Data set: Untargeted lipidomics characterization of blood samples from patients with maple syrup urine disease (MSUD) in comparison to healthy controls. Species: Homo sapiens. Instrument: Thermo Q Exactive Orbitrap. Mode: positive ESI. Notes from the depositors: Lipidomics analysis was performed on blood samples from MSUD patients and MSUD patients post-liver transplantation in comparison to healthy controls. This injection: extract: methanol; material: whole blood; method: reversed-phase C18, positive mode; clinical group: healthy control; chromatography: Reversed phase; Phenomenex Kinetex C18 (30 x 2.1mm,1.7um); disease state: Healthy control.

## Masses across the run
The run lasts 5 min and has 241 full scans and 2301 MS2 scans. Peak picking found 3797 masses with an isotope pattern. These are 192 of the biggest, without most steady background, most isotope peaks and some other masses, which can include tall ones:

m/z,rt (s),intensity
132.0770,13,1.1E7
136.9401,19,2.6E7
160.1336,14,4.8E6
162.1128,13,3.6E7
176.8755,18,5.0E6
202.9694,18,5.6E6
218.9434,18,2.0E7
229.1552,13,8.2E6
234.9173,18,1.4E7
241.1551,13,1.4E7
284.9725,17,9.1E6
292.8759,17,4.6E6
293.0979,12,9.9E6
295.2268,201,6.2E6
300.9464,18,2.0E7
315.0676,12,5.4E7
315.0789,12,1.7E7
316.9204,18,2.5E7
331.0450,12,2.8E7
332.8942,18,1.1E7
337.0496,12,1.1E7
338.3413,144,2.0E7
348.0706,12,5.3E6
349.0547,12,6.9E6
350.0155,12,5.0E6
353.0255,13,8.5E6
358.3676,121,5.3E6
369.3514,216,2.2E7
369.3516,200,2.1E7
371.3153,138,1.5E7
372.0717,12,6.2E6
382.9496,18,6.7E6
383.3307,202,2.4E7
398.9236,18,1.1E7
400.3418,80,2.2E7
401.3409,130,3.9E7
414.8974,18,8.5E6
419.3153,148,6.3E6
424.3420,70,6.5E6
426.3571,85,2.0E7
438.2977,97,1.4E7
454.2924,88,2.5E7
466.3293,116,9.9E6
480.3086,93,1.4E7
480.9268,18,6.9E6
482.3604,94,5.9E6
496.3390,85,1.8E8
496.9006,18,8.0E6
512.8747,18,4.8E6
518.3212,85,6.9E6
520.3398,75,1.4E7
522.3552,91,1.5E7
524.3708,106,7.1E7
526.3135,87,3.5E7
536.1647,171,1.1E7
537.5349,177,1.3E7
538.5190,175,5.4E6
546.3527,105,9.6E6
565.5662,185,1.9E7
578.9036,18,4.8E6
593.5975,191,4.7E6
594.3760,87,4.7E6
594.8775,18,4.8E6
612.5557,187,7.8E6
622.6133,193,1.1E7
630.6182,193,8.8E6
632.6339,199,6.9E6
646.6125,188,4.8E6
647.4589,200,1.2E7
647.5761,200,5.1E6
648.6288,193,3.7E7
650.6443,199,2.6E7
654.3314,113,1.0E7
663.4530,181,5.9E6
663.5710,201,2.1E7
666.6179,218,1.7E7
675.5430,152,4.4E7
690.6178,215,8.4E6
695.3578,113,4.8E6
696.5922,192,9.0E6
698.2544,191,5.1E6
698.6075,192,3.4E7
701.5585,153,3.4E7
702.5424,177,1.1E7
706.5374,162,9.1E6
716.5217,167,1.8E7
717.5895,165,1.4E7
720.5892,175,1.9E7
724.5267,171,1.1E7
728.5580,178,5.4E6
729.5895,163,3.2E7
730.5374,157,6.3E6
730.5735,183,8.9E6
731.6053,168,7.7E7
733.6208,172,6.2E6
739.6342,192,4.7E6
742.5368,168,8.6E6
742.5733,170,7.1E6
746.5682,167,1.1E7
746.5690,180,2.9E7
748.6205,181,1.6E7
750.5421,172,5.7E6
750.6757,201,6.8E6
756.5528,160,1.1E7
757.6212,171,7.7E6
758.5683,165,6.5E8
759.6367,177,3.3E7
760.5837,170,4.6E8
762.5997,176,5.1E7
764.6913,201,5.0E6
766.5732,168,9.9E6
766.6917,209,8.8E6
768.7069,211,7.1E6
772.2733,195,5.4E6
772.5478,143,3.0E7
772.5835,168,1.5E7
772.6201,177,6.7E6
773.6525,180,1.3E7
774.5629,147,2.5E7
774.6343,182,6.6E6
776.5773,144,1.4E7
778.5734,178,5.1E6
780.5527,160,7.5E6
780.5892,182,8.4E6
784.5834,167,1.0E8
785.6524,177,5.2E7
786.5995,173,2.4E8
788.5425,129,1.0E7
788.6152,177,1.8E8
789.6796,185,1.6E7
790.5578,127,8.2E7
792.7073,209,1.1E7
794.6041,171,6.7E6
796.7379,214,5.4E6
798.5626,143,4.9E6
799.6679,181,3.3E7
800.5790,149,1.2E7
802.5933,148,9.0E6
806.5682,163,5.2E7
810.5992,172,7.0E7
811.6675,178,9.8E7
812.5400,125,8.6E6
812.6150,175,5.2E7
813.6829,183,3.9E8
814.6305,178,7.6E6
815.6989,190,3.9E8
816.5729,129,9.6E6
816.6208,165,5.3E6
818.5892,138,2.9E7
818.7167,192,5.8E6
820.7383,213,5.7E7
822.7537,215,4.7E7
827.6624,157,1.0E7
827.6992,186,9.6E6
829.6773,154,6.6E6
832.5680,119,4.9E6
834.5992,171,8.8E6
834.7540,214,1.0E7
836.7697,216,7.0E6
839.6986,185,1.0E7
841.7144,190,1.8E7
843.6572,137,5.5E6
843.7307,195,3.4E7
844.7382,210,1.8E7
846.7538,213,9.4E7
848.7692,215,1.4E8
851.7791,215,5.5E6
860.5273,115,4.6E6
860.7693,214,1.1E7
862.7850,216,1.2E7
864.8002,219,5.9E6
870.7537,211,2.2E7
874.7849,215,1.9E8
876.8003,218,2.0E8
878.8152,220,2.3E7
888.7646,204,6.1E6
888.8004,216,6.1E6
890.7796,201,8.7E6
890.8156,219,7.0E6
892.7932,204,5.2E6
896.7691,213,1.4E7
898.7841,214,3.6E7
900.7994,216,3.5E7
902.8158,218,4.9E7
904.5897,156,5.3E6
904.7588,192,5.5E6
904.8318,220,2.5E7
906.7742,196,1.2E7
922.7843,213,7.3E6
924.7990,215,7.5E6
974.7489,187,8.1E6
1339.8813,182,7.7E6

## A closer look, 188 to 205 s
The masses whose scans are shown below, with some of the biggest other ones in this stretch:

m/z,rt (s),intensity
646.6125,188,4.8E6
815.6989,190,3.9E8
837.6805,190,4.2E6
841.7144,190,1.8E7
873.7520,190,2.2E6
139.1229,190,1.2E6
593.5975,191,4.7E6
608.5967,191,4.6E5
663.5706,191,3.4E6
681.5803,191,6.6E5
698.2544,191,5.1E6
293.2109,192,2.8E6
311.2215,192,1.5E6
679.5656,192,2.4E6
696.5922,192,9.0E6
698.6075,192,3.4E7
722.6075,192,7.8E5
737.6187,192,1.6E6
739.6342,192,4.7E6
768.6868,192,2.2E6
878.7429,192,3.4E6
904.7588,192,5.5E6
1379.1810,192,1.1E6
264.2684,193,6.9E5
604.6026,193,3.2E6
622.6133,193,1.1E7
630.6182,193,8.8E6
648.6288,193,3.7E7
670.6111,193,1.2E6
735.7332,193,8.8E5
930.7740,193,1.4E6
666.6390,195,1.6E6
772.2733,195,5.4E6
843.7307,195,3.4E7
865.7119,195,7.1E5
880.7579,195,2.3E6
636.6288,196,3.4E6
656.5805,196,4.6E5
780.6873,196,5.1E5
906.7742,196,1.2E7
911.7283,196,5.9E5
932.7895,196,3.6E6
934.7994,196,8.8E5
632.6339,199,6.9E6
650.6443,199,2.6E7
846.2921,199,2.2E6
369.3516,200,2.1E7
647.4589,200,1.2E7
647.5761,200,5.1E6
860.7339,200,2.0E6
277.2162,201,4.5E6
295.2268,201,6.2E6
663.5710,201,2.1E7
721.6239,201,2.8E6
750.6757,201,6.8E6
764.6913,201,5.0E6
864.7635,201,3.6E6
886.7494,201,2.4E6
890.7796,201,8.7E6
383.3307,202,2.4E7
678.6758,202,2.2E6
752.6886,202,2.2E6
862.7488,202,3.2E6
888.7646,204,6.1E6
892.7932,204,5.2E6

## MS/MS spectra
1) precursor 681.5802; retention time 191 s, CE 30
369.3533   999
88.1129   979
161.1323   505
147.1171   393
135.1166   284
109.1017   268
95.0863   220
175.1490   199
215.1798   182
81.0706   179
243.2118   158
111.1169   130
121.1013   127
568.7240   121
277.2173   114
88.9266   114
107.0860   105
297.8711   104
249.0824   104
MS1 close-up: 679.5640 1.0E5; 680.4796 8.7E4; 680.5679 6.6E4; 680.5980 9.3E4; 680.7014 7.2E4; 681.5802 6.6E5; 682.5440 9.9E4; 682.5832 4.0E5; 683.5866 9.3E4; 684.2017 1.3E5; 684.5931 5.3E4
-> Tentative composition C45H77O4+.
Peaks:
  81.0706 = C6H9+
  95.0863 = C7H11+
  107.0860 = C8H11+
  109.1017 = C8H13+
  111.1169 = C8H15+
  121.1013 = C9H13+
  135.1166 = C10H15+
  147.1171 = C11H15+
  175.1490 = C13H19+
  215.1798 = C16H23+
  243.2118 = C18H27+
  277.2173 = C18H29O2+
  369.3533 = C27H45+

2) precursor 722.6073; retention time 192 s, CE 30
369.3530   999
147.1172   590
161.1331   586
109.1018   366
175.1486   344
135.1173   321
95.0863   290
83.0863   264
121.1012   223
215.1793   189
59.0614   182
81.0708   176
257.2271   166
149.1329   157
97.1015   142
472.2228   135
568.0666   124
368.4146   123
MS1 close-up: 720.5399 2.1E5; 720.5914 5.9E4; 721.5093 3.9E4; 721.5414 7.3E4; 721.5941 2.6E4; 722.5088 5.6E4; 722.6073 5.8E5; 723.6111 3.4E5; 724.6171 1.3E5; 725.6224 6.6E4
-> Tentative composition C47H80NO4+. Another ion of the same compound would help confirm this.
Peaks:
  81.0708 = C6H9+
  83.0863 = C6H11+
  95.0863 = C7H11+
  97.1015 = C7H13+
  109.1018 = C8H13+
  121.1012 = C9H13+
  135.1173 = C10H15+
  147.1172 = C11H15+
  149.1329 = C11H17+
  161.1331 = C12H17+
  175.1486 = C13H19+
  257.2271 = C19H29+
  369.3530 = C27H45+

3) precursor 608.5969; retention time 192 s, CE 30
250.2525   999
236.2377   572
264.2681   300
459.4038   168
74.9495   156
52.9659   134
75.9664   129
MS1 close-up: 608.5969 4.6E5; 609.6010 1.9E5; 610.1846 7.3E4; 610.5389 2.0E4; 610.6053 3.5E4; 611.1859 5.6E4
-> The ion is C39H78NO3+. A better scan would help confirm this.

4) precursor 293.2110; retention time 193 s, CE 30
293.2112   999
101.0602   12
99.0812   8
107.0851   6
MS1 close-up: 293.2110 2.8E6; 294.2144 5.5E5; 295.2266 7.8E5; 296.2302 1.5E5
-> Tentative composition C18H29O3+.
Peaks:
  99.0812 = C6H11O+
  101.0602 = C5H9O2+
  107.0851 = C8H11+
  293.2112 = precursor

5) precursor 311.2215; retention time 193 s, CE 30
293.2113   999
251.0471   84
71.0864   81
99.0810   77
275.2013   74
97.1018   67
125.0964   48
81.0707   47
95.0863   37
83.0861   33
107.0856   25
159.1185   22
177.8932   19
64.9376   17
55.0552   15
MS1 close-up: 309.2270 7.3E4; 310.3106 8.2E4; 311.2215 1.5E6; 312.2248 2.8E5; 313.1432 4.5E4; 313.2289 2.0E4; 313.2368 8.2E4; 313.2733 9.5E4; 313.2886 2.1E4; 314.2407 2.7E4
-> Ion C18H31O4+, likely [M+H]+ of C18H30O4; structure open.

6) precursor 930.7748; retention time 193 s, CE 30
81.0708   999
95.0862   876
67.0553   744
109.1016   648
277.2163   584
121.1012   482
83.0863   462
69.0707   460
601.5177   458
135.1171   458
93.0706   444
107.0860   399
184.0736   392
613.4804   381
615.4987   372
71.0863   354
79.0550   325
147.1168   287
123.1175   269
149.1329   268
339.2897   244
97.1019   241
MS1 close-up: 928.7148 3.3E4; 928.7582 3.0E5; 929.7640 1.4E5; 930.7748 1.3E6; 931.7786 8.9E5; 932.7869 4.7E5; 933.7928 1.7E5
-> Low-mass fragments fit 149.1329 C11H17+, 135.1171 C10H15+, 123.1175 C9H15+, 121.1012 C9H13+, 109.1016 C8H13+, 107.0860 C8H11+, 97.1019 C7H13+, 95.0862 C7H11+, 93.0706 C7H9+, 83.0863 C6H11+, 81.0708 C6H9+, 79.0550 C6H7+, 71.0863 C5H11+, 69.0707 C5H9+.

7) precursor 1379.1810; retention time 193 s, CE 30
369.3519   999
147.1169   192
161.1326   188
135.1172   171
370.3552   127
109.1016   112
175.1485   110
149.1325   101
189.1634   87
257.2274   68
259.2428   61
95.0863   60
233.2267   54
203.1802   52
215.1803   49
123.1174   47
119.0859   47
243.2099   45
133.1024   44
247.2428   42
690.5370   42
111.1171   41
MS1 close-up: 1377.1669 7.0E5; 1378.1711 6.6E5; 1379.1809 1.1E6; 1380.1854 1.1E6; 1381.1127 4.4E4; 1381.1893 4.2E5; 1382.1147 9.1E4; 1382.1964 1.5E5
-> Elutes with scan 1, and the two masses fit one molecule, C45H76O4, as [M+H]+ there and [2M+NH4]+ here. That would make the ion C90H156NO8+.

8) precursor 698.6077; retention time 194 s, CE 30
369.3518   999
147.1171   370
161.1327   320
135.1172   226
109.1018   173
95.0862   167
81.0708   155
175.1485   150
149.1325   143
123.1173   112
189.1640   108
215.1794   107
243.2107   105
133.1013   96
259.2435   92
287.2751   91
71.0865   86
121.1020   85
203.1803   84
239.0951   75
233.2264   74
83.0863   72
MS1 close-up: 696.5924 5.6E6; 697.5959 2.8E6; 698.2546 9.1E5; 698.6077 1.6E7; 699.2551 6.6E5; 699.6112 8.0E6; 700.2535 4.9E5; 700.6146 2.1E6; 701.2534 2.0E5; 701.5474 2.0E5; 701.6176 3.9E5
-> Appears at about the same time as scan 1, and together they fit one molecule, C45H76O4, as [M+H]+ there and [M+NH4]+ here. The ion is then C45H80NO4+.
Peaks:
  71.0865 = C5H11+
  81.0708 = C6H9+
  83.0863 = C6H11+
  95.0862 = C7H11+
  109.1018 = C8H13+
  121.1020 = C9H13+
  123.1173 = C9H15+
  133.1013 = C10H13+
  135.1172 = C10H15+
  147.1171 = C11H15+
  149.1325 = C11H17+
  161.1327 = C12H17+
  175.1485 = C13H19+
  189.1640 = C14H21+
  203.1803 = C15H23+
  259.2435 = C19H31+
  287.2751 = C21H35+

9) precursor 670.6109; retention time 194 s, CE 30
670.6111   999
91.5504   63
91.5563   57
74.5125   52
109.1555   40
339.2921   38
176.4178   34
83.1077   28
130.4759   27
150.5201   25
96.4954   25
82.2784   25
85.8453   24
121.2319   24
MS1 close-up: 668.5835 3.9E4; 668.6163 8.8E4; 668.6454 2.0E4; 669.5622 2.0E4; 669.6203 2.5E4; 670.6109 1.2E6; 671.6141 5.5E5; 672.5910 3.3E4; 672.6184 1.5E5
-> The ion is C42H81NNaO3+. Another ion of the same compound would help confirm this.

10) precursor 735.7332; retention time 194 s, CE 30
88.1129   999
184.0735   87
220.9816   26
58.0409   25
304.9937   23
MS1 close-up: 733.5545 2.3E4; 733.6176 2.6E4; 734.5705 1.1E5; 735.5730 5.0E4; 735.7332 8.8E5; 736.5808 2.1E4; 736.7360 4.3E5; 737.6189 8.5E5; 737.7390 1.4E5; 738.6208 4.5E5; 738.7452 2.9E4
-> Tentative formulas, best first: C47H95N2O3+, score 0.27. Low-mass fragments fit 88.1129 C5H14N+.

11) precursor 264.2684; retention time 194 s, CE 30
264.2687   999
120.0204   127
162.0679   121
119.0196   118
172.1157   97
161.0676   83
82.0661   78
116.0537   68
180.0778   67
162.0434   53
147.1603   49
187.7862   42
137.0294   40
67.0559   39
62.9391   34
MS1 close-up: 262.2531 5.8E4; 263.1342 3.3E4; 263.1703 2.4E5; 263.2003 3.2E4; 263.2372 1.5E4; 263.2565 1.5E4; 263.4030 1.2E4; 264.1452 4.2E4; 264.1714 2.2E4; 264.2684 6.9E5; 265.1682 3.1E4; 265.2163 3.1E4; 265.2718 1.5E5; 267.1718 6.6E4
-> Tentative composition C18H34N+. Possibly formed in the source.

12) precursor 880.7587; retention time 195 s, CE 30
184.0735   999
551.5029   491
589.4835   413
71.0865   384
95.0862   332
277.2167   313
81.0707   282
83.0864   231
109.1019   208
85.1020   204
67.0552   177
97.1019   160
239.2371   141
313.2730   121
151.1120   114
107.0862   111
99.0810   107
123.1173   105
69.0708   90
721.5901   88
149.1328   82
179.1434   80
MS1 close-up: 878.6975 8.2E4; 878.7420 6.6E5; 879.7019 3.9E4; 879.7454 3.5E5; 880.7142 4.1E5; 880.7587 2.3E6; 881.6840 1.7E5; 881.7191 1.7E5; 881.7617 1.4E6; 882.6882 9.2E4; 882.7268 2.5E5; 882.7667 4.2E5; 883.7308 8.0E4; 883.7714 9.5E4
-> Low-mass fragments fit 149.1328 C11H17+, 123.1173 C9H15+, 109.1019 C8H13+, 107.0862 C8H11+, 99.0810 C6H11O+, 97.1019 C7H13+, 95.0862 C7H11+, 85.1020 C6H13+, 83.0864 C6H11+, 81.0707 C6H9+, 71.0865 C5H11+, 69.0708 C5H9+, 67.0552 C5H7+.

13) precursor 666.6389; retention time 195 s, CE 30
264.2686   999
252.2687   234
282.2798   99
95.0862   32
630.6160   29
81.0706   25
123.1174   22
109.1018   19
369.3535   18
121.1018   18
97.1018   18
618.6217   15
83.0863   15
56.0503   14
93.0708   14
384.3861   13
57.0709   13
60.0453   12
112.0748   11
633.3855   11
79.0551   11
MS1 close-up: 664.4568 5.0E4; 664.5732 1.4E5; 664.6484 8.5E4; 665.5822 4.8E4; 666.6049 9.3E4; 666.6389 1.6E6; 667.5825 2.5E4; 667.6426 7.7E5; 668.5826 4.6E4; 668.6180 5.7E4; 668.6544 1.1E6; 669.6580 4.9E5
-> The ion is C42H84NO4+.

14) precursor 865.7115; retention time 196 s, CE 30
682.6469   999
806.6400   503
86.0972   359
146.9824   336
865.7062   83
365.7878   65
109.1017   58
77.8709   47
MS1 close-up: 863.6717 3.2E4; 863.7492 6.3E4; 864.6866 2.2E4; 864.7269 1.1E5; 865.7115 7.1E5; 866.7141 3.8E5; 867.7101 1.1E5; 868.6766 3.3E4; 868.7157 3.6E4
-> Tentatively the lipid SM 44:1;O2 (C49H99N2O6P, [M+Na]+).
Peaks:
  86.0972 = C5H12N+
  109.1017 = C8H13+
  146.9824 = C2H5NaO4P+

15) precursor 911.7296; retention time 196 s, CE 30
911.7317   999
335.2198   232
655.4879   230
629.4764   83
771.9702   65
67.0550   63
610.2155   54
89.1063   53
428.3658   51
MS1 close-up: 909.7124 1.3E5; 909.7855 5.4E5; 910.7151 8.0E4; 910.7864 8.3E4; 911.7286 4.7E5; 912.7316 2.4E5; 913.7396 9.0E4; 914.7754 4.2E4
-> Tentative composition C55H100NaO8+.
Peaks:
  67.0550 = C5H7+
  335.2198 = C18H32NaO4+
  629.4764 = C37H66NaO6+
  911.7317 = precursor

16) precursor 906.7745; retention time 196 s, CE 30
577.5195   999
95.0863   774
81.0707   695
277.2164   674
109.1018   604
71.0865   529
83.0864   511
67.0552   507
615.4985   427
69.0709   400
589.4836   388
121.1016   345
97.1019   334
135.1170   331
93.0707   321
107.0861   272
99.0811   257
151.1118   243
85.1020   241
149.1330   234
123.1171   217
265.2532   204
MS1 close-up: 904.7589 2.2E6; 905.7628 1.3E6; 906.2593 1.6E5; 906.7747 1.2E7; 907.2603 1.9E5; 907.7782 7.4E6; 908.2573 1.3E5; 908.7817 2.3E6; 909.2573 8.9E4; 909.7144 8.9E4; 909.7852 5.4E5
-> Tentative composition C55H104NO8+. Another ion of the same compound would help confirm this.
Peaks:
  67.0552 = C5H7+
  69.0709 = C5H9+
  71.0865 = C5H11+
  81.0707 = C6H9+
  83.0864 = C6H11+
  85.1020 = C6H13+
  93.0707 = C7H9+
  95.0863 = C7H11+
  97.1019 = C7H13+
  99.0811 = C6H11O+
  107.0861 = C8H11+
  109.1018 = C8H13+
  121.1016 = C9H13+
  123.1171 = C9H15+
  135.1170 = C10H15+
  149.1330 = C11H17+
  151.1118 = C10H15O+
  265.2532 = C18H33O+
  589.4836 = C37H65O5+

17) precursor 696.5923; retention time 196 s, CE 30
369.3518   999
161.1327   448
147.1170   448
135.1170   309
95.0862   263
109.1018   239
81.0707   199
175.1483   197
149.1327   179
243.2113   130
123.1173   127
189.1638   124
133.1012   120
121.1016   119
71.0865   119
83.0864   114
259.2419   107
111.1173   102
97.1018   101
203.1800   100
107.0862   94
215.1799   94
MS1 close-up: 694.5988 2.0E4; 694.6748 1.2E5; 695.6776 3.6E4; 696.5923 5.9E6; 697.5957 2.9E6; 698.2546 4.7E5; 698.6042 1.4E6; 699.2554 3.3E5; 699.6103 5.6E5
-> Ion C45H78NO4+, likely [M+NH4]+ of C45H74O4; structure open. Class: Steroids and steroid derivatives.
Peaks:
  71.0865 = C5H11+
  81.0707 = C6H9+
  83.0864 = C6H11+
  95.0862 = C7H11+
  97.1018 = C7H13+
  107.0862 = C8H11+
  109.1018 = C8H13+
  111.1173 = C8H15+
  121.1016 = C9H13+
  123.1173 = C9H15+
  133.1012 = C10H13+
  135.1170 = C10H15+
  147.1170 = C11H15+
  149.1327 = C11H17+
  161.1327 = C12H17+
  175.1483 = C13H19+
  203.1800 = C15H23+
  215.1799 = C16H23+
  243.2113 = C18H27+

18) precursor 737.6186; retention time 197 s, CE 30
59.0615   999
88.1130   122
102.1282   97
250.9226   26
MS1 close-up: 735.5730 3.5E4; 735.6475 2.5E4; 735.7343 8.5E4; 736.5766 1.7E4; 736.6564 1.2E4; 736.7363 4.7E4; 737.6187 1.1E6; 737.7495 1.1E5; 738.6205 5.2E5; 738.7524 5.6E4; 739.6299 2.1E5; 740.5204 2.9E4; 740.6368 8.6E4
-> Tentative composition C47H81N2O4+. Another ion of the same compound would help confirm this.
Peaks:
  59.0615 = C2H7N2+
  88.1130 = C5H14N+
  102.1282 = C6H16N+

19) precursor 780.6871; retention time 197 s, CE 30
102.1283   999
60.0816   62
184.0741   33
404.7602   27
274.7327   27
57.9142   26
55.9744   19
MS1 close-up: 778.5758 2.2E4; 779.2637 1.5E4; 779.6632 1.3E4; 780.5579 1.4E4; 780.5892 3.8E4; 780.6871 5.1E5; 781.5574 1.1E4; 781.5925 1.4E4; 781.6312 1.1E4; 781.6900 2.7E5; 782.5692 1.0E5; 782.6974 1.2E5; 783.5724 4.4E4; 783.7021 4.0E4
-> Low-mass fragments fit 102.1283 C6H16N+, 60.0816 C3H10N+.

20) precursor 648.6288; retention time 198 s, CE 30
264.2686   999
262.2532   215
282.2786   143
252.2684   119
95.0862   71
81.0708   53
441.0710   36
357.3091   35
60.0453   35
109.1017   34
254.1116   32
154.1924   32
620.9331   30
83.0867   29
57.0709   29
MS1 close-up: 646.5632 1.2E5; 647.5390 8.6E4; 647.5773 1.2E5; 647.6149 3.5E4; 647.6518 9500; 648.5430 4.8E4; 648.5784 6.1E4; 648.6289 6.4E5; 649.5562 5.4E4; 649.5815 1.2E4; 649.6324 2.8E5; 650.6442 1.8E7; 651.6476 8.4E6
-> The ion is C42H82NO3+. A better scan would help confirm this.

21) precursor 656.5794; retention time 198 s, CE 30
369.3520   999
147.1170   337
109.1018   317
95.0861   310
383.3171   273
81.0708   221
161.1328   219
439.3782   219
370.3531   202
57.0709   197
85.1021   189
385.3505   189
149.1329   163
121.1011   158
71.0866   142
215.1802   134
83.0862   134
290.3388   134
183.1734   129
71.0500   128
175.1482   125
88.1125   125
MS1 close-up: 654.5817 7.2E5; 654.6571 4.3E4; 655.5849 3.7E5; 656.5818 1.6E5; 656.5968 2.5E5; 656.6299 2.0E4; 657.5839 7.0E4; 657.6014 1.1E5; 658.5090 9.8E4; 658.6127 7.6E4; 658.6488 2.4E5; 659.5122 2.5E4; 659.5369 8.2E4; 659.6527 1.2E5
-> The ion is C39H78NO6+. Class: Glycerolipids. A better scan would help confirm this. The spectrum may be mixed.
Peaks:
  57.0709 = C4H9+
  71.0500 = C4H7O+
  71.0866 = C5H11+
  81.0708 = C6H9+
  83.0862 = C6H11+
  85.1021 = C6H13+
  95.0861 = C7H11+
  109.1018 = C8H13+
  121.1011 = C9H13+
  147.1170 = C11H15+
  149.1329 = C11H17+
  161.1328 = C12H17+
  175.1482 = C13H19+
  215.1802 = C16H23+
  383.3171 = C23H43O4+

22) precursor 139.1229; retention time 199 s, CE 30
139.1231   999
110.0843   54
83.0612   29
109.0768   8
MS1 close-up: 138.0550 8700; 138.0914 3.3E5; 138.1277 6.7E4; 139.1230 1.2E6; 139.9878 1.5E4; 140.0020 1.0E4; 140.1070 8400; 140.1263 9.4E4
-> Ion C8H15N2+, likely [M+H]+ of C8H14N2; structure open.
Peaks:
  83.0612 = C4H7N2+ loss of C4H8
  109.0768 = C6H9N2+ loss of C2H6
  139.1231 = precursor

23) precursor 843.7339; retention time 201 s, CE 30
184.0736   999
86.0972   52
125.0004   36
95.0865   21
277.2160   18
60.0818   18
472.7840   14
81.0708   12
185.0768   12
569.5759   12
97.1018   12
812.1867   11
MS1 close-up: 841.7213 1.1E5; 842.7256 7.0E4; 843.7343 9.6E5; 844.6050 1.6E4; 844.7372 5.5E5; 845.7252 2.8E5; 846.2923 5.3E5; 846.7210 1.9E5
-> Appears at about the same time as scan 14, and the two masses fit one molecule, C49H99N2O6P, as [M+Na]+ there and [M+H]+ here. Fragments are those of a sphingomyelin. Mass fits SM 44:1;O2, C49H99N2O6P, as [M+H]+.
Peaks:
  86.0972 = C5H12N+
  184.0736 = C5H15NO4P+

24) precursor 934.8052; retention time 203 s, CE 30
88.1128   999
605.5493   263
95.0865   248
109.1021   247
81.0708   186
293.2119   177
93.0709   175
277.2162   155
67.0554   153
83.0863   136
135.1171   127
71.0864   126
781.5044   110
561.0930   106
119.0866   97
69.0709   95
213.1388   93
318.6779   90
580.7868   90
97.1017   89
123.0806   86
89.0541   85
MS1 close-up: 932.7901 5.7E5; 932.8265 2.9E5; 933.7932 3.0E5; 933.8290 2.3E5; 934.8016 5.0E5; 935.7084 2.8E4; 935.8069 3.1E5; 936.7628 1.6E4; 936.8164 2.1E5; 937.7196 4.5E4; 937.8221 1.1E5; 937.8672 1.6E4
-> Low-mass fragments fit 135.1171 C10H15+, 119.0866 C9H11+, 109.1021 C8H13+, 97.1017 C7H13+, 95.0865 C7H11+, 93.0709 C7H9+, 88.1128 C5H14N+, 83.0863 C6H11+, 81.0708 C6H9+, 71.0864 C5H11+.

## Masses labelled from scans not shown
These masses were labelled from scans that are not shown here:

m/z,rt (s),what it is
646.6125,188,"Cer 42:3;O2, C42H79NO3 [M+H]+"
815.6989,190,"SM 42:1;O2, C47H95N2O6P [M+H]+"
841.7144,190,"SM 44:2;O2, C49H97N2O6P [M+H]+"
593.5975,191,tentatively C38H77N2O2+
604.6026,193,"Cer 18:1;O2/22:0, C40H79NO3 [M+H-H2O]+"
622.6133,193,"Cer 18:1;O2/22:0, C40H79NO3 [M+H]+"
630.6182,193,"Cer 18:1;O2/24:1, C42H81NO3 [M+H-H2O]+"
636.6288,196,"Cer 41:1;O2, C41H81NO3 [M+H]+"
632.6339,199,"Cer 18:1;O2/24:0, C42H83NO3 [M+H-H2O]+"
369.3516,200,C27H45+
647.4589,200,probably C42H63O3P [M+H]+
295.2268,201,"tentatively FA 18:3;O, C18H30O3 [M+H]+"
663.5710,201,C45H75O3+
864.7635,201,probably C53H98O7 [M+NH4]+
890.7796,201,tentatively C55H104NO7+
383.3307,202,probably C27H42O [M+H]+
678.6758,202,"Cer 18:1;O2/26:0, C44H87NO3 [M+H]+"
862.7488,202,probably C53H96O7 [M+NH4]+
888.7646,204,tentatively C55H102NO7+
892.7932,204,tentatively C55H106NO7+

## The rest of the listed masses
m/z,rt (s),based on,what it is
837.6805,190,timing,probably [M+Na]+ of the molecule that gives 815.6989 (SM 42:1;O2)
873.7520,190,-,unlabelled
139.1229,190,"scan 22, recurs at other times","probably C8H14N2 [M+H]+ (perhaps background, or a peak's tail)"
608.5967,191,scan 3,probably C39H78NO3+
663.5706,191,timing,probably [M+H-H2O]+ of the molecule that gives 698.6075 (C45H76O4)
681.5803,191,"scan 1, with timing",probably [M+H]+ of the molecule that gives 698.6075 (C45H76O4)
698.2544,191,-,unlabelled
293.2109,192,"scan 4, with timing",probably [M+H-H2O]+ of the molecule that gives 311.2215 (C18H30O4)
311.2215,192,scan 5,probably C18H30O4 [M+H]+
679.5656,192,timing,probably [M+H]+ of the molecule that gives 696.5922 (C45H74O4)
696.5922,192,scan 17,probably C45H74O4 [M+NH4]+
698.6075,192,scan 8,probably C45H76O4 [M+NH4]+
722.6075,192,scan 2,tentatively C47H80NO4+
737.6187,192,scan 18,tentatively C47H81N2O4+
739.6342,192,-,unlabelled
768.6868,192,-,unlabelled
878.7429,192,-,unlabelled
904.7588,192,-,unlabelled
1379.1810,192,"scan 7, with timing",probably [2M+NH4]+ of the molecule that gives 698.6075 (C45H76O4)
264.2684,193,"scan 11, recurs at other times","tentatively C18H34N+ (perhaps background, or a peak's tail)"
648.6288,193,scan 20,probably C42H82NO3+
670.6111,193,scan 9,probably C42H81NNaO3+
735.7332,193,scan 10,unlabelled
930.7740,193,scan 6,unlabelled
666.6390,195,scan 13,probably C42H84NO4+
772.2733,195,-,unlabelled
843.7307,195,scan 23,"SM 44:1;O2, C49H99N2O6P [M+H]+"
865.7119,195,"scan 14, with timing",probably [M+Na]+ of the molecule that gives 843.7307 (SM 44:1;O2)
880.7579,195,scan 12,unlabelled
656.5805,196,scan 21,probably C39H78NO6+ (the spectrum may be mixed)
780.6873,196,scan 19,unlabelled
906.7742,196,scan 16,tentatively C55H104NO8+
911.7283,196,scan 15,tentatively C55H100NaO8+
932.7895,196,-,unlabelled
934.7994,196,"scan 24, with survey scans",probably an isotope peak of 932.7895
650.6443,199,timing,probably [M+H]+ of the molecule that gives 632.6339 (Cer 18:1;O2/24:0)
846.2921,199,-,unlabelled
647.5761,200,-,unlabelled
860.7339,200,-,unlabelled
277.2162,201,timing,probably [M+H-H2O]+ of the molecule that gives 295.2268 (tentatively FA 18:3;O)
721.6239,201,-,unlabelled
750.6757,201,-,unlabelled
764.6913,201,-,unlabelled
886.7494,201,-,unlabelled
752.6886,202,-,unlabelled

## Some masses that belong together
- At 190 s, 2 masses probably come from one molecule, SM 42:1;O2 (C47H95N2O6P): 815.6989 [M+H]+ and 837.6805 [M+Na]+.
- At 192 s, 4 masses probably come from one molecule, C45H76O4: 698.6075 [M+NH4]+, 681.5803 [M+H]+, 663.5706 [M+H-H2O]+ and 1379.1810 [2M+NH4]+.
- At 192 s, 2 masses probably come from one molecule, C45H74O4: 696.5922 [M+NH4]+ and 679.5656 [M+H]+.
- At 192 s, 2 masses probably come from one molecule, C18H30O4: 311.2215 [M+H]+ and 293.2109 [M+H-H2O]+.
- At 195 s, 2 masses probably come from one molecule, SM 44:1;O2 (C49H99N2O6P): 843.7307 [M+H]+ and 865.7119 [M+Na]+.
- At 199 s, 2 masses probably come from one molecule, Cer 18:1;O2/24:0 (C42H83NO3): 632.6339 [M+H-H2O]+ and 650.6443 [M+H]+.
- At 201 s, 2 masses probably come from one molecule, tentatively FA 18:3;O (C18H30O3): 295.2268 [M+H]+ and 277.2162 [M+H-H2O]+.